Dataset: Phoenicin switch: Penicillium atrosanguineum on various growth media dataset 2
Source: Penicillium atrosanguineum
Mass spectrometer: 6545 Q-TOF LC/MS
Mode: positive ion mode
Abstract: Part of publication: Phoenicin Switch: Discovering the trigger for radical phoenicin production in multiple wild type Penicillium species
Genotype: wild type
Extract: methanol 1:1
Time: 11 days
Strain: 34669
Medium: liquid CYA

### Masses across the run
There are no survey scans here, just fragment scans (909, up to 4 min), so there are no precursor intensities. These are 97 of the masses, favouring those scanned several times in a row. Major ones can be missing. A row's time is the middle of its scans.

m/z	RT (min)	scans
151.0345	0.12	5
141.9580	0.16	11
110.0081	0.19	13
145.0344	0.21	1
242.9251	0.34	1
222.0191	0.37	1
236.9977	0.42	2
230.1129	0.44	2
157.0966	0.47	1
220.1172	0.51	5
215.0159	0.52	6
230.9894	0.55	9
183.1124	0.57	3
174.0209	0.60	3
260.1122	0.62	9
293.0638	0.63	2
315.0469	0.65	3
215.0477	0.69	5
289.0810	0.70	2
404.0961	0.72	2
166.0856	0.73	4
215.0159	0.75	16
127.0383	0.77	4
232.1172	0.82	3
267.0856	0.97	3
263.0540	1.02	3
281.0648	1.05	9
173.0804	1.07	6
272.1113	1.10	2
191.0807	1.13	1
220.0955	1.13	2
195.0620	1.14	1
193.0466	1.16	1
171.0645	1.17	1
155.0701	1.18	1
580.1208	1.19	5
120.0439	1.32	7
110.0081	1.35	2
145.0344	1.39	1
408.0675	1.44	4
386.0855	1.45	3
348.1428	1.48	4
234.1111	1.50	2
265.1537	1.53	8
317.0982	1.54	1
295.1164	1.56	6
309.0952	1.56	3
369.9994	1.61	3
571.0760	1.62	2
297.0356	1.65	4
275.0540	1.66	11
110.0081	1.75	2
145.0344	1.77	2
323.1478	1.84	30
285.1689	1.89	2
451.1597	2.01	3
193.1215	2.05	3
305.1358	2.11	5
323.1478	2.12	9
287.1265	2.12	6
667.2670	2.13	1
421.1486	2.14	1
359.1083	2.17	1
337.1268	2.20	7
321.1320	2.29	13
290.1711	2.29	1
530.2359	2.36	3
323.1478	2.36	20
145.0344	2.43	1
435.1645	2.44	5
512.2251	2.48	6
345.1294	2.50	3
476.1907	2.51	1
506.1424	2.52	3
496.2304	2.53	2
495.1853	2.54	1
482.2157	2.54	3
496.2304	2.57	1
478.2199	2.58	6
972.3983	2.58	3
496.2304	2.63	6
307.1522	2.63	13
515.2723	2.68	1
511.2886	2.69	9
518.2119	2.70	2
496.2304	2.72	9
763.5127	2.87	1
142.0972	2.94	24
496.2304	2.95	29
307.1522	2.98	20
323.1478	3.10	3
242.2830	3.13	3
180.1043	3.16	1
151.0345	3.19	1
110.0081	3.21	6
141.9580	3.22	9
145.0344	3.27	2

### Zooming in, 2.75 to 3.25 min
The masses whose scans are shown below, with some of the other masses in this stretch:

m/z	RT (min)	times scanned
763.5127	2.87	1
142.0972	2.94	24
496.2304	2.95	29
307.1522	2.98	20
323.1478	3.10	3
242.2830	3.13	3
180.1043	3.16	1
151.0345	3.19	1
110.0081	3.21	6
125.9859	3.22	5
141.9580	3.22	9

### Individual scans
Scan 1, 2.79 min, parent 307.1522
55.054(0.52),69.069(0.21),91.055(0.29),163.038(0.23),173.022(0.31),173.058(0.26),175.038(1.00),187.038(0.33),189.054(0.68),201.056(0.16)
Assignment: C17H23O5+; most likely C17H22O5 as [M+H]+. No structure assigned.
Assigned peaks: 55.054 C4H7+ | 69.069 C5H9+ | 91.055 C7H7+ | 163.038 C9H7O3+ | 173.058 C11H9O2+ | 175.038 C10H7O3+ | 189.054 C11H9O3+
Ranked candidates for C17H22O5 [M+H]+: CCCCCCCC1CC2=CC(=O)C(C(=O)O)=C(O)C2=CO1: 0.14 | something else: 0.86

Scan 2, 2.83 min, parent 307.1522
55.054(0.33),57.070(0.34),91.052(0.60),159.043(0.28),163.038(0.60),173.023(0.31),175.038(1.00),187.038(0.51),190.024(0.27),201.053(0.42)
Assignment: C17H23O5+; most likely C17H22O5 as [M+H]+. No structure assigned.
Assigned peaks: 55.054 C4H7+ | 57.070 C4H9+ | 91.052 C7H7+ | 159.043 C10H7O2+ | 163.038 C9H7O3+ | 175.038 C10H7O3+
Ranked candidates: CCCCCCCC1CC2=CC(=O)C(C(=O)O)=C(O)C2=CO1 as [M+H]+: 0.05 | CJ-12, CCCCCCCC1Cc2cc(O)c(C(=O)O)c(O)c2C(O)O1 as [M+H-H2O]+: 0.05 | something else: 0.90

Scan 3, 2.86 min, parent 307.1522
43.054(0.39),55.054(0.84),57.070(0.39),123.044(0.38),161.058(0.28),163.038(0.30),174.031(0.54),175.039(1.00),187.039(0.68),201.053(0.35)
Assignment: C17H23O5+; most likely C17H22O5 as [M+H]+. No structure assigned.
Assigned peaks: 43.054 C3H7+ | 55.054 C4H7+ | 57.070 C4H9+ | 123.044 C7H7O2+ | 161.058 C10H9O2+ | 163.038 C9H7O3+ | 175.039 C10H7O3+
Ranked candidates for C17H22O5 [M+H]+: CCCCCCCC1CC2=CC(=O)C(C(=O)O)=C(O)C2=CO1: 0.15 | something else: 0.85

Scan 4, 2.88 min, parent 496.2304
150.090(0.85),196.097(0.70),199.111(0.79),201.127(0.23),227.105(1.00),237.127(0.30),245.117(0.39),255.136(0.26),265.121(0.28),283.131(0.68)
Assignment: Ion formula probably C28H34NO7+. This ion alone may not settle the call.
Assigned peaks: 150.090 C9H12NO+ | 196.097 C10H14NO3+ | 199.111 C14H15O+ | 201.127 C14H17O+ | 227.105 C15H15O2+ | 237.127 C17H17O+ | 245.117 C15H17O3+ | 255.136 C17H19O2+ | 265.121 C18H17O2+ | 283.131 C18H19O3+

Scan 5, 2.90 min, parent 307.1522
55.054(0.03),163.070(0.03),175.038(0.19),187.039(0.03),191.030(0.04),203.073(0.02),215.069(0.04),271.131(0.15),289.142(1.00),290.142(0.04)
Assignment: C17H23O5+; most likely C17H22O5 as [M+H]+. No structure assigned.
Assigned peaks: 175.038 C10H7O3+ | 271.131 C17H19O3+ (loss of 2 H2O) | 289.142 C17H21O4+ (loss of H2O)

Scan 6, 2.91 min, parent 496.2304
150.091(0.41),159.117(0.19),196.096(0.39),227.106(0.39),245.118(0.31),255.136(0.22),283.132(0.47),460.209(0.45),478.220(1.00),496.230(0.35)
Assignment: C28H34NO7+; most likely C28H33NO7 as [M+H]+. No structure assigned. A better scan would help confirm this.
Assigned peaks: 150.091 C9H12NO+ | 159.117 C12H15+ | 196.096 C10H14NO3+ | 227.106 C15H15O2+ | 245.118 C15H17O3+ | 255.136 C17H19O2+ | 283.132 C18H19O3+ | 460.209 C28H30NO5+ (loss of 2 H2O) | 478.220 C28H32NO6+ (loss of H2O) | 496.230 C28H34NO7+ (precursor)

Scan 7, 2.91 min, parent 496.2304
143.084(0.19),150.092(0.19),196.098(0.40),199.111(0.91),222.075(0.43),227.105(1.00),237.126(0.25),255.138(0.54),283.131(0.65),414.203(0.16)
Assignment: C28H34NO7+; most likely C28H33NO7 as [M+H]+. No structure assigned. A better scan would help confirm this.
Assigned peaks: 143.084 C11H11+ | 150.092 C9H12NO+ | 196.098 C10H14NO3+ | 199.111 C14H15O+ | 222.075 C11H12NO4+ | 227.105 C15H15O2+ | 237.126 C17H17O+ | 255.138 C17H19O2+ | 283.131 C18H19O3+

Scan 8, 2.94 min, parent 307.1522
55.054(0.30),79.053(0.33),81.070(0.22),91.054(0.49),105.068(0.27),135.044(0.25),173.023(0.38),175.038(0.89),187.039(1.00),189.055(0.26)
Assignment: Ion formula probably C17H23O5+.
Assigned peaks: 55.054 C4H7+ | 79.053 C6H7+ | 81.070 C6H9+ | 91.054 C7H7+ | 105.068 C8H9+ | 135.044 C8H7O2+ | 175.038 C10H7O3+ | 189.055 C11H9O3+

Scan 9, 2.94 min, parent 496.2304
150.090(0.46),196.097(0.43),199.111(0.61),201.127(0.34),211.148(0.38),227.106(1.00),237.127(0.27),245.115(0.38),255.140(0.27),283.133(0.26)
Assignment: Ion formula C28H34NO7+; adduct and structure open. A better scan would help confirm this.
Assigned peaks: 150.090 C9H12NO+ | 196.097 C10H14NO3+ | 199.111 C14H15O+ | 201.127 C14H17O+ | 211.148 C16H19+ | 227.106 C15H15O2+ | 237.127 C17H17O+ | 245.115 C15H17O3+ | 283.133 C18H19O3+

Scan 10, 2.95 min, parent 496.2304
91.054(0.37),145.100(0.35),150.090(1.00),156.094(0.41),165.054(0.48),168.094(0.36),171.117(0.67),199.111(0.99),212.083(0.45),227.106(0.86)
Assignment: Ion formula C28H34NO7+; adduct and structure open. A better scan would help confirm this.
Assigned peaks: 91.054 C7H7+ | 145.100 C11H13+ | 150.090 C9H12NO+ | 165.054 C9H9O3+ | 171.117 C13H15+ | 199.111 C14H15O+ | 227.106 C15H15O2+

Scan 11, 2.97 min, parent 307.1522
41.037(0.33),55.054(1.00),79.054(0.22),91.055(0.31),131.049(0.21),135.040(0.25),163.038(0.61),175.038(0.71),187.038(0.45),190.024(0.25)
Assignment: C17H23O5+; most likely C17H22O5 as [M+H]+. No structure assigned. A better scan would help confirm this.
Assigned peaks: 41.037 C3H5+ | 55.054 C4H7+ | 79.054 C6H7+ | 91.055 C7H7+ | 131.049 C9H7O+ | 163.038 C9H7O3+ | 175.038 C10H7O3+
Ranked candidates for C17H22O5 [M+H]+: CCCCCCCC1CC2=CC(=O)C(C(=O)O)=C(O)C2=CO1: 0.14 | something else: 0.86

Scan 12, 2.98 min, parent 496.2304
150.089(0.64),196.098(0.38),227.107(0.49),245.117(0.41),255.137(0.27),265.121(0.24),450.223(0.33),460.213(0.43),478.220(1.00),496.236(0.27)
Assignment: C28H34NO7+; most likely C28H33NO7 as [M+H]+. No structure assigned. A better scan would help confirm this.
Assigned peaks: 196.098 C10H14NO3+ | 227.107 C15H15O2+ | 245.117 C15H17O3+ | 255.137 C17H19O2+ | 265.121 C18H17O2+ | 450.223 C27H32NO5+ (loss of CH2O2) | 460.213 C28H30NO5+ (loss of 2 H2O) | 478.220 C28H32NO6+ (loss of H2O) | 496.236 C28H34NO7+ (precursor)

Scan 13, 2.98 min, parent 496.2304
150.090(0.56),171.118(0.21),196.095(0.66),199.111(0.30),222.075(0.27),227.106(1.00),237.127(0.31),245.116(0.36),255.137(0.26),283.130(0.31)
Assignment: C28H34NO7+; most likely C28H33NO7 as [M+H]+. No structure assigned. A better scan would help confirm this.
Assigned peaks: 150.090 C9H12NO+ | 171.118 C13H15+ | 196.095 C10H14NO3+ | 199.111 C14H15O+ | 222.075 C11H12NO4+ | 227.106 C15H15O2+ | 237.127 C17H17O+ | 245.116 C15H17O3+ | 255.137 C17H19O2+ | 283.130 C18H19O3+

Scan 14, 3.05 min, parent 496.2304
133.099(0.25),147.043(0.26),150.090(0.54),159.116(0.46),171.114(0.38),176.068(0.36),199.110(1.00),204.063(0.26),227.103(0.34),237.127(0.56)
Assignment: C28H34NO7+; most likely C28H33NO7 as [M+H]+. No structure assigned.
Assigned peaks: 133.099 C10H13+ | 147.043 C9H7O2+ | 150.090 C9H12NO+ | 159.116 C12H15+ | 199.110 C14H15O+ | 237.127 C17H17O+

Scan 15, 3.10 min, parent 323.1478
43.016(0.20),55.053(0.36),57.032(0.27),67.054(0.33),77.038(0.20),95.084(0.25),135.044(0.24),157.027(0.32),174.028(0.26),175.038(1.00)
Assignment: Ion formula probably C17H23O6+.
Assigned peaks: 43.016 C2H3O+ | 55.053 C4H7+ | 57.032 C3H5O+ | 67.054 C5H7+ | 77.038 C6H5+ | 95.084 C7H11+ | 135.044 C8H7O2+ | 175.038 C10H7O3+

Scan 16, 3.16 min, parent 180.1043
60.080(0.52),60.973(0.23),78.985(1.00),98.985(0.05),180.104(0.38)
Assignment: Ion formula probably C7H18NO2S+. A better scan would help confirm this.
Assigned peaks: 60.080 C3H10N+ | 60.973 CHOS+ | 78.985 CH3O2S+ | 180.104 C7H18NO2S+ (precursor)

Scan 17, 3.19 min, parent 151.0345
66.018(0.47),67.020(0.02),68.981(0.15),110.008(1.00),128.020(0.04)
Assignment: Ranked ion formulas (unconfirmed): C3H7N2O5+, score 0.11. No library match.

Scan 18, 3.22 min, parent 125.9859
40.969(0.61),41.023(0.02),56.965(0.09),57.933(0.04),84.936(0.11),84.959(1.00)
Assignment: Reads as inorganic or metal-containing ion.

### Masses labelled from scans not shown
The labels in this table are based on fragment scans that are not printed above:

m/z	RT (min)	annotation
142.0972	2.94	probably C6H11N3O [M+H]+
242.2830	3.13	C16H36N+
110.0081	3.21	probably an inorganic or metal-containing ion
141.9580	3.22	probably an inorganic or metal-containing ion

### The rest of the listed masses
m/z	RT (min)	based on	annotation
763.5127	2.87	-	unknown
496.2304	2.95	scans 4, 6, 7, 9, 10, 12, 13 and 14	probably C28H33NO7 [M+H]+
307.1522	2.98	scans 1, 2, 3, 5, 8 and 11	probably C17H22O5 [M+H]+
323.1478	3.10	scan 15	tentatively C17H23O6+
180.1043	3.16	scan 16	tentatively C7H18NO2S+
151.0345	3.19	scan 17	unknown
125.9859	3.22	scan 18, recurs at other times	probably an inorganic or metal-containing ion (perhaps background, or a peak's tail)